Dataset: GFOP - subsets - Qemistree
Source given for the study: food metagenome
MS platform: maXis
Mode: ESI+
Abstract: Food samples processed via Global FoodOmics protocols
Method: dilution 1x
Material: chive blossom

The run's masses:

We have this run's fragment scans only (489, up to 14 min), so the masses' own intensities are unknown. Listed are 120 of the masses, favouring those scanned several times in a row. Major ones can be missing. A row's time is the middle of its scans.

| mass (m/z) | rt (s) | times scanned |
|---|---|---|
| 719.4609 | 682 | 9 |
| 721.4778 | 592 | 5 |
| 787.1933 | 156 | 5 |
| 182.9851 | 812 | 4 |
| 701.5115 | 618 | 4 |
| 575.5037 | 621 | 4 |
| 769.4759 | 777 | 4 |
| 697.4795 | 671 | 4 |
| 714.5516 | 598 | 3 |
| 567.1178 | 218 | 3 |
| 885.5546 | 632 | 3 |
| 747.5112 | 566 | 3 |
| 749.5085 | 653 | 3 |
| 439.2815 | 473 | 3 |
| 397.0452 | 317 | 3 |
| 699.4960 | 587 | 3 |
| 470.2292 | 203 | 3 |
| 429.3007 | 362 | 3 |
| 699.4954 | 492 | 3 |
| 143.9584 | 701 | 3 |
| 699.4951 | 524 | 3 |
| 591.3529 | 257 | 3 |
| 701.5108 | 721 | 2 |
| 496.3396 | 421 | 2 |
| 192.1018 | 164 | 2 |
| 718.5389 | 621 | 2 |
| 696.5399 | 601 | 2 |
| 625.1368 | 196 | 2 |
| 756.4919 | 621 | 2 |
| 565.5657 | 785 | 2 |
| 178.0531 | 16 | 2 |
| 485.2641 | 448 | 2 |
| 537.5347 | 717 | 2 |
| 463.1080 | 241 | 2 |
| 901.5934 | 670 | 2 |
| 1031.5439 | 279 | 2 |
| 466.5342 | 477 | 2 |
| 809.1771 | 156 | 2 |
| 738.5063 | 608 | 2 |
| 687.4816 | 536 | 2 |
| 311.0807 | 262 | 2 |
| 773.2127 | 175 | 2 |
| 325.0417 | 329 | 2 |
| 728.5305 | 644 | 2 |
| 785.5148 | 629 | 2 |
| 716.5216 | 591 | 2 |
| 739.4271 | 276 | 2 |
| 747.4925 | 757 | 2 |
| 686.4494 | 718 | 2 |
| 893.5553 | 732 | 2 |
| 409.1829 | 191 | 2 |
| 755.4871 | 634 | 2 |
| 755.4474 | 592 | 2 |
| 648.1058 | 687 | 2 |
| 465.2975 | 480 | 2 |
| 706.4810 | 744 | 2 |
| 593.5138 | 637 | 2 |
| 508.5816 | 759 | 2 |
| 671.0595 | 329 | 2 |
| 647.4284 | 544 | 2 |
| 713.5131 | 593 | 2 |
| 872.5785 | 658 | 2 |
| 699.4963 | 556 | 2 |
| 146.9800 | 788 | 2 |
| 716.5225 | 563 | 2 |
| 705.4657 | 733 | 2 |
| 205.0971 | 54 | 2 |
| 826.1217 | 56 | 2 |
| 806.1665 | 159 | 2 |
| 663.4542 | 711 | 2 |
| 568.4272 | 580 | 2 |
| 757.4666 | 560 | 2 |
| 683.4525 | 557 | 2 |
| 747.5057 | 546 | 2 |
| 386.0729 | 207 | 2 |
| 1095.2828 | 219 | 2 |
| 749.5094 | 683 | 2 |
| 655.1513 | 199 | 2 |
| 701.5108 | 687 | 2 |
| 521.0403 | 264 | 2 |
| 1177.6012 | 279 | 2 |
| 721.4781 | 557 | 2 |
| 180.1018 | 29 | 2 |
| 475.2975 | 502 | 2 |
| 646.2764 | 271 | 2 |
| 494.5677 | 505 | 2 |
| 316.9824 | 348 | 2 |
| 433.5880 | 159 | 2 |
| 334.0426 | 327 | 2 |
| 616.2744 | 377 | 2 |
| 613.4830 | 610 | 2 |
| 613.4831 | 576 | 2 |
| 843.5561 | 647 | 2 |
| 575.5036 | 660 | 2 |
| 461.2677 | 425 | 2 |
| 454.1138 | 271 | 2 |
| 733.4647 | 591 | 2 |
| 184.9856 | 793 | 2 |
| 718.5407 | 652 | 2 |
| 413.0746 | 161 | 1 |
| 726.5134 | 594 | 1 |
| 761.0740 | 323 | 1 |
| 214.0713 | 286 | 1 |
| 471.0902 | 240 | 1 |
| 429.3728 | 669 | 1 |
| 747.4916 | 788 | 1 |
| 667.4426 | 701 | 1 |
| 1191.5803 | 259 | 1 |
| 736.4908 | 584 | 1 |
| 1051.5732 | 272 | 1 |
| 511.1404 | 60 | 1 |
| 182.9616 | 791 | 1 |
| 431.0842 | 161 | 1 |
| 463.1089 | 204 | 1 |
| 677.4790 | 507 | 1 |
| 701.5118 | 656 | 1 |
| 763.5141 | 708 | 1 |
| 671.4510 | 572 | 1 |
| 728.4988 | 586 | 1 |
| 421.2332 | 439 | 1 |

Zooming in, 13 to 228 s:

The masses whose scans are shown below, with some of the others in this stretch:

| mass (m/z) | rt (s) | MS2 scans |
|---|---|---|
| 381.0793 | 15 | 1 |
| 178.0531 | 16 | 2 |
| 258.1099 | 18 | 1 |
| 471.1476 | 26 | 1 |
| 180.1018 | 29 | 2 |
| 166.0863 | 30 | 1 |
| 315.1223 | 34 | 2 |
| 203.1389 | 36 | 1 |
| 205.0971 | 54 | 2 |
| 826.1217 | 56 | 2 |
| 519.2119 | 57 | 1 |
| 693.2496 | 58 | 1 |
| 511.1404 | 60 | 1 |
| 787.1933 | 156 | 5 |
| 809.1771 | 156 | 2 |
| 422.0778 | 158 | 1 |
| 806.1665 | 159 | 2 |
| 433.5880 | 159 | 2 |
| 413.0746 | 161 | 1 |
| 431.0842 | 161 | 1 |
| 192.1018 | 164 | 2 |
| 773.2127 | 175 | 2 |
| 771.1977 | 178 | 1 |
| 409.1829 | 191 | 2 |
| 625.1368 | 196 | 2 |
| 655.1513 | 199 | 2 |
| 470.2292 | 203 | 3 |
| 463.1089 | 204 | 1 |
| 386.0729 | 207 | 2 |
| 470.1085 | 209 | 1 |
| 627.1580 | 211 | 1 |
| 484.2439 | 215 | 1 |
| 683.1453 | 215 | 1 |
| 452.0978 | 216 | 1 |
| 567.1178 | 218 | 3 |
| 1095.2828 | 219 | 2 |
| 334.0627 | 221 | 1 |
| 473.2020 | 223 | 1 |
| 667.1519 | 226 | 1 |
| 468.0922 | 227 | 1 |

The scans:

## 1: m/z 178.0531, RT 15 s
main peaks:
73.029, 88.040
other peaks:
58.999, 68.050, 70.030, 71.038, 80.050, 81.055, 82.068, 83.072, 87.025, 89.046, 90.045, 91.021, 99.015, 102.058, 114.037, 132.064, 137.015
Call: Tentatively S-(1-Propenyl)-cysteine sulfoxide, CC=C[S+]([O-])CC(N)C(=O)O (C6H11NO3S, [M+H]+). Likely class: Carboxylic acids and derivatives.
Peaks:
73.029 C3H5O2+
80.050 C5H6N+
88.040 C3H6NO2+
114.037 C5H8NS+
Possible structures for C6H11NO3S [M+H]+ (probability):
S-(1-Propenyl)-cysteine sulfoxide, CC=C[S+]([O-])CC(N)C(=O)O: 53%
none of these: 47%

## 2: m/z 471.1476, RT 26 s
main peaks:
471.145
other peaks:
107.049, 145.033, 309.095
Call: The ion is C19H28NaO12+.
Peaks:
107.049 C7H7O+
309.095 C13H18NaO7+
471.145 precursor
Possible structures for C19H28O12 [M+Na]+ (probability):
COC(=O)C1=COC(OC2OC(CO)C(O)C(O)C2O)C2C1CCC2(O)COC(C)=O: 22%
OCc1ccccc1OC1OC(CO)C(O)C(O)C1OC1OC(CO)C(O)C(O)C1O: 6%
none of these: 72%

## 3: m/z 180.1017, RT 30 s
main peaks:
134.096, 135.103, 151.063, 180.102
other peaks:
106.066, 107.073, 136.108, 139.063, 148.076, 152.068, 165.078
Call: Likely formula C10H13NO2 ([M+H]+, ion C10H14NO2+). Likely class: Pyridines and derivatives.
Peaks:
134.096 C9H12N+
135.103 C9H13N+•
148.076 C9H10NO+
151.063 C8H9NO2+•
165.078 C9H11NO2+•
180.102 precursor

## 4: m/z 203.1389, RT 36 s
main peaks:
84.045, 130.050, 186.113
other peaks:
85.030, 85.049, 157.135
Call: Likely formula C9H18N2O3 ([M+H]+, ion C9H19N2O3+). Likely class: Carboxylic acids and derivatives.
Peaks:
84.045 C4H6NO+
130.050 C5H8NO3+
157.135 C8H17N2O+
186.113 C9H16NO3+

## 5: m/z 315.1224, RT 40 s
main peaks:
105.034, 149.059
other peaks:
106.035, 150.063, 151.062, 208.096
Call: Tentatively Diethylene glycol dibenzoate, O=C(OCCOCCOC(=O)c1ccccc1)c1ccccc1 (C18H18O5, [M+H]+). A better scan would help confirm this.
Peaks:
105.034 C7H5O+
149.059 C9H9O2+
Possible structures for C18H18O5 [M+H]+ (probability):
Diethylene glycol dibenzoate, O=C(OCCOCCOC(=O)c1ccccc1)c1ccccc1: 62%
none of these: 38%

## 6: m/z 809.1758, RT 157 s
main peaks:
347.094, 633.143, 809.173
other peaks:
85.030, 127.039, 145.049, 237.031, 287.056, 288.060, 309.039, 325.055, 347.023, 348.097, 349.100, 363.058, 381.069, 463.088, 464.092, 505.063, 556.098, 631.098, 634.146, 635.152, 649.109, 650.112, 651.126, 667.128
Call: Likely formula C33H38O22 ([M+Na]+, ion C33H38NaO22+).
Peaks:
127.039 C6H7O3+
145.049 C6H9O4+
287.056 C15H11O6+
309.039 C17H9O6+
347.094 C12H20NaO10+
463.088 C21H19O12+
633.143 C27H30NaO16+
809.173 precursor

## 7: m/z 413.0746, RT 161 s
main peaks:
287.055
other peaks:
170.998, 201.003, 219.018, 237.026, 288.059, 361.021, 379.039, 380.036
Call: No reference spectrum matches. Formula candidates: C19H17N4O3S2+ 0.11.

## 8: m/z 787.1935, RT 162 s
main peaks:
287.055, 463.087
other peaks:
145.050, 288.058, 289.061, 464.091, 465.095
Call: Elutes with scan 6, and together they fit one molecule, C33H38O22, as [M+Na]+ there and [M+H]+ here. That would make the ion C33H39O22+.
Peaks:
287.055 C15H11O6+
463.087 C21H19O12+
Possible structures for C33H38O22 [M+H]+ (probability):
Kaempferol 3-sophoroside 7-glucuronide, O=C(O)C1OC(Oc2cc(O)c3c(=O)c(OC4OC(CO)C(O)C(O)C4OC4OC(CO)C(O)C(O)C4O)c(-c4ccc(O)cc4)oc3c2)C(O)C(O)C1O: 22%
none of these: 78%

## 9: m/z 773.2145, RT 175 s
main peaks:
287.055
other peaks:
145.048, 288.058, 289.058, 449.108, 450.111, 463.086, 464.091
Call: The ion is C33H41O21+. Likely class: Flavonoids.
Peaks:
287.055 C15H11O6+
449.108 C21H21O11+
463.086 C21H19O12+

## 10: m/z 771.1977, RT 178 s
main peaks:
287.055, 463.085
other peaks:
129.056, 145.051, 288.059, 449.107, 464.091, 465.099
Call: Likely formula C33H38O21 ([M+H]+, ion C33H39O21+). Likely class: Flavonoids.
Peaks:
287.055 C15H11O6+
449.107 C21H21O11+
463.085 C21H19O12+

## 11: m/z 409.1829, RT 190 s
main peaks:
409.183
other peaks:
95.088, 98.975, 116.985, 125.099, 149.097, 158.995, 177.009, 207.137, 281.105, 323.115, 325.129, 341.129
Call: Ion formula probably C19H30NaO8+. A better scan would help confirm this.

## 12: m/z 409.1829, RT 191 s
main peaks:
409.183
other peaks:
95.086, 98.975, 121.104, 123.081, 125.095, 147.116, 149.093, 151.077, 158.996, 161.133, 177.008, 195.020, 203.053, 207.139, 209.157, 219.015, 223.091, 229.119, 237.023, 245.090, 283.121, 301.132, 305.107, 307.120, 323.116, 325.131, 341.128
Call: Ion formula probably C19H30NaO8+. A better scan would help confirm this.

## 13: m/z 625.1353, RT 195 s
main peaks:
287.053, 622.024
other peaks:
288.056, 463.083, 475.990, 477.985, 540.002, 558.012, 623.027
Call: Likely formula C27H28O17 ([M+H]+, ion C27H29O17+). Much of the strong signal is not assigned to this ion.

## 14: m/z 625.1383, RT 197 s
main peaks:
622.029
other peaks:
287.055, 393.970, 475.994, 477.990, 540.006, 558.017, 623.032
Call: Ion formula probably C27H29O17+. A better scan would help confirm this. Much of the strong signal is not assigned to this ion.

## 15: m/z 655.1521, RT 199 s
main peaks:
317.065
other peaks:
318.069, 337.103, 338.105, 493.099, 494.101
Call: Likely formula C28H30O18 ([M+H]+, ion C28H31O18+). Likely class: Flavonoids.
Peaks:
317.065 C16H13O7+
493.099 C22H21O13+

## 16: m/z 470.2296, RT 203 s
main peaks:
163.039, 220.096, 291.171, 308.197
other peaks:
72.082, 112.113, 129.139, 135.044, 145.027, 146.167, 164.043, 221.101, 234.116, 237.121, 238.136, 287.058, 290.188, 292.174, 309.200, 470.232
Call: [M+H]+ of C25H31N3O6; a weak lead is NCCCN(CCCCNC(=O)C=Cc1ccc(O)c(O)c1)C(=O)C=Cc1ccc(O)c(O)c1 or something close to it.
Peaks:
112.113 C7H14N+
129.139 C7H17N2+
135.044 C8H7O2+
163.039 C9H7O3+
220.096 C12H14NO3+
291.171 C16H23N2O3+
308.197 C16H26N3O3+
470.232 precursor

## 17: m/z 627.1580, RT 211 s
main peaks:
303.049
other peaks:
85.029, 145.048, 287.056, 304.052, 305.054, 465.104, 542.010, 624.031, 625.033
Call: The ion is C27H31O17+. Likely class: Flavonoids.
Peaks:
287.056 C15H11O6+
303.049 C15H11O7+
Possible structures (probability):
Delphinidin 3,5-diglucoside, OCC1OC(Oc2cc3c(OC4OC(CO)C(O)C(O)C4O)cc(O)cc3[o+]c2-c2cc(O)c(O)c(O)c2)C(O)C(O)C1O as [M]+: 18%
q-Gal-glu, O=c1c(OC2OC(CO)C(O)C(O)C2O)c(-c2ccc(O)c(O)c2)oc2cc(OC3OC(CO)C(O)C(O)C3O)cc(O)c12 as [M+H]+: 8%
none of these: 74%

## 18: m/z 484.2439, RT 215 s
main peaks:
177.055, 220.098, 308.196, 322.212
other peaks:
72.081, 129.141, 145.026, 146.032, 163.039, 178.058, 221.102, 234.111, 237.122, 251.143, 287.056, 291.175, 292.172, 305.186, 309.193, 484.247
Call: Caffeoyl,feruloyl-spermidine, COc1cc(C=CC(=O)NCCCCNCCCNC(=O)C=Cc2ccc(O)c(O)c2)ccc1O or a close isomer (C26H33N3O6, [M+H]+).
Peaks:
163.039 C9H7O3+
177.055 C10H9O3+
237.122 C12H17N2O3+
287.056 C15H11O6+
291.175 C21H23O+
305.186 C17H25N2O3+
308.196 C16H26N3O3+
322.212 C17H28N3O3+
484.247 precursor
Possible structures for C26H33N3O6 [M+H]+ (probability):
Caffeoyl,feruloyl-spermidine, COc1cc(C=CC(=O)NCCCCNCCCNC(=O)C=Cc2ccc(O)c(O)c2)ccc1O: 19%
COc1cc(C=CC(=O)N(CCCCN)CCCNC(=O)C=Cc2ccc(O)c(O)c2)ccc1O (in silico): 3%
none of these: 78%

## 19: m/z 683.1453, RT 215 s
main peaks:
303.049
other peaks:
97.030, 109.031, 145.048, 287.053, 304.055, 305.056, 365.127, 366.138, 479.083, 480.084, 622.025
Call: Likely formula C29H30O19 ([M+H]+, ion C29H31O19+). Likely class: Flavonoids.
Peaks:
303.049 C15H11O7+
479.083 C21H19O13+

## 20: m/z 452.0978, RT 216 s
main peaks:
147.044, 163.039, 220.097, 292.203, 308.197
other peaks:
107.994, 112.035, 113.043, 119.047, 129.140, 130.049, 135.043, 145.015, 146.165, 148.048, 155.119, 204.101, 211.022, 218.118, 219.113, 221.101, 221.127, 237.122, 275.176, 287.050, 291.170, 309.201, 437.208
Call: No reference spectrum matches. No confident formula. By mass alone: 146.165 C7H20N3+, 130.049 C5H8NO3+.

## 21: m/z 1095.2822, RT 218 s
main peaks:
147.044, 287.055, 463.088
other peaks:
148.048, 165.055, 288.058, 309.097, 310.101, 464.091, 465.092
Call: The ion is C48H55O29+. Likely class: Flavonoids.
Peaks:
147.044 C9H7O2+
287.055 C15H11O6+
309.097 C15H17O7+
463.088 C21H19O12+

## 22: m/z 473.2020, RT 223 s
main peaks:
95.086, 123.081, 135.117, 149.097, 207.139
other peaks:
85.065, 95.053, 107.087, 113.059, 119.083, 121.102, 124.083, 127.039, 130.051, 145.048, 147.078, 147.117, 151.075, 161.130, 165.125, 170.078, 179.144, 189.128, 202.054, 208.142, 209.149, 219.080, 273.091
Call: Likely formula C22H32O11 ([M+H]+, ion C22H33O11+).
Peaks:
85.065 C5H9O+
95.086 C7H11+
113.059 C6H9O2+
121.102 C9H13+
123.081 C8H11O+
127.039 C6H7O3+
135.117 C10H15+
147.117 C11H15+
149.097 C10H13O+
151.075 C9H11O2+
189.128 C13H17O+
207.139 C13H19O2+
219.080 C16H11O+

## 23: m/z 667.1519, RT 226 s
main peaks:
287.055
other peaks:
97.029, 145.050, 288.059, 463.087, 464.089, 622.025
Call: [M+H]+ of C29H30O18; a weak lead is Luteolin 7-O-(2-apiosyl-6-malonyl)-glucoside, O=C(O)CC(=O)OCC1OC(Oc2cc(O)c3c(=O)cc(-c4ccc(O)c(O)c4)oc3c2)C(OC2OCC(O)(CO)C2O)C(O)C1O or something close to it. Likely class: Flavonoids.
Peaks:
97.029 C5H5O2+
145.050 C6H9O4+
287.055 C15H11O6+
463.087 C21H19O12+
Possible structures (probability):
Luteolin 7-O-(2-apiosyl-6-malonyl)-glucoside, O=C(O)CC(=O)OCC1OC(Oc2cc(O)c3c(=O)cc(-c4ccc(O)c(O)c4)oc3c2)C(OC2OCC(O)(CO)C2O)C(O)C1O as [M+H]+: 32%
Cyanidin 3-(6''-malonylsambubioside), O=C(O)CC(=O)OCC1OC(Oc2cc3c(O)cc(O)cc3[o+]c2-c2ccc(O)c(O)c2)C(OC2OCC(O)C(O)C2O)C(O)C1O as [M]+: 8%
none of these: 60%

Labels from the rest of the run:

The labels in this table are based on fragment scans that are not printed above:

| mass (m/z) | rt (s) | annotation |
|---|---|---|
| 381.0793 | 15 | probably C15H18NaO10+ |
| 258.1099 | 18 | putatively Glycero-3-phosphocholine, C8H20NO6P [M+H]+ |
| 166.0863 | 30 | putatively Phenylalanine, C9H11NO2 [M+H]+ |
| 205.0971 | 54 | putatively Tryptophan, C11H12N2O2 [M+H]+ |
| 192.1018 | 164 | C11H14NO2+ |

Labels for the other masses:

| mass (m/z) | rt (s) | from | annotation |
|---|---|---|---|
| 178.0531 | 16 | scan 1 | tentatively S-(1-Propenyl)-cysteine sulfoxide, C6H11NO3S [M+H]+ |
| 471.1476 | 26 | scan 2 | C19H28NaO12+ |
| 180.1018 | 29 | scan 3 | probably C10H13NO2 [M+H]+ |
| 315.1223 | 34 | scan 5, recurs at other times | tentatively Diethylene glycol dibenzoate, C18H18O5 [M+H]+, usually a lab contaminant (perhaps background, or a peak's tail) |
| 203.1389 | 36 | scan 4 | probably C9H18N2O3 [M+H]+ |
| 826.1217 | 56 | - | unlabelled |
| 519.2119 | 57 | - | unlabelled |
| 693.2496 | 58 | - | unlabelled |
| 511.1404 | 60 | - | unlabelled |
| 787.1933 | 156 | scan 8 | probably C33H38O22 [M+H]+ |
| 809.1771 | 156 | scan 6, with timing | probably [M+Na]+ of the molecule that gives 787.1933 (C33H38O22) |
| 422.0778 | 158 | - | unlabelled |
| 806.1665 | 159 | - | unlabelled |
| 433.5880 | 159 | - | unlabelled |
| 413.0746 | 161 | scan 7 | unlabelled |
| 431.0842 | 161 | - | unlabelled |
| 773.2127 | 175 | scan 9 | C33H41O21+ |
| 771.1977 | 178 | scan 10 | probably C33H38O21 [M+H]+ |
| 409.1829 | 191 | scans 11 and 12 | tentatively C19H30NaO8+ |
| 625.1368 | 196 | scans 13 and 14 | probably C27H28O17 [M+H]+ (the spectrum may be mixed) |
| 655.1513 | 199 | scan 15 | probably C28H30O18 [M+H]+ |
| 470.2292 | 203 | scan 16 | tentatively NCCCN(CCCCNC(=O)C=Cc1ccc(O)c(O)c1)C(=O)C=Cc1ccc(O)c(O)c1 or an isomer, C25H31N3O6 [M+H]+ |
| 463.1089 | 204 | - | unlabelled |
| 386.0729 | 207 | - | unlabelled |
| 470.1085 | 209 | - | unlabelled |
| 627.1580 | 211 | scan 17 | C27H31O17+ |
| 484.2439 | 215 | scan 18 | Caffeoyl,feruloyl-spermidine or an isomer, C26H33N3O6 [M+H]+ |
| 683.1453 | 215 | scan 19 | probably C29H30O19 [M+H]+ |
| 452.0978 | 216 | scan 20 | unlabelled |
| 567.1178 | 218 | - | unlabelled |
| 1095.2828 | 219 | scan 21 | C48H55O29+ |
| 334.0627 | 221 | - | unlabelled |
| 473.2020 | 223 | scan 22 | probably C22H32O11 [M+H]+ |
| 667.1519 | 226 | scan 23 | tentatively Luteolin 7-O-(2-apiosyl-6-malonyl)-glucoside or an isomer, C29H30O18 [M+H]+ |
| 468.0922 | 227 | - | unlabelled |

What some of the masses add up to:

- At 156 s, 2 masses probably come from one molecule, C33H38O22: 787.1933 [M+H]+ and 809.1771 [M+Na]+.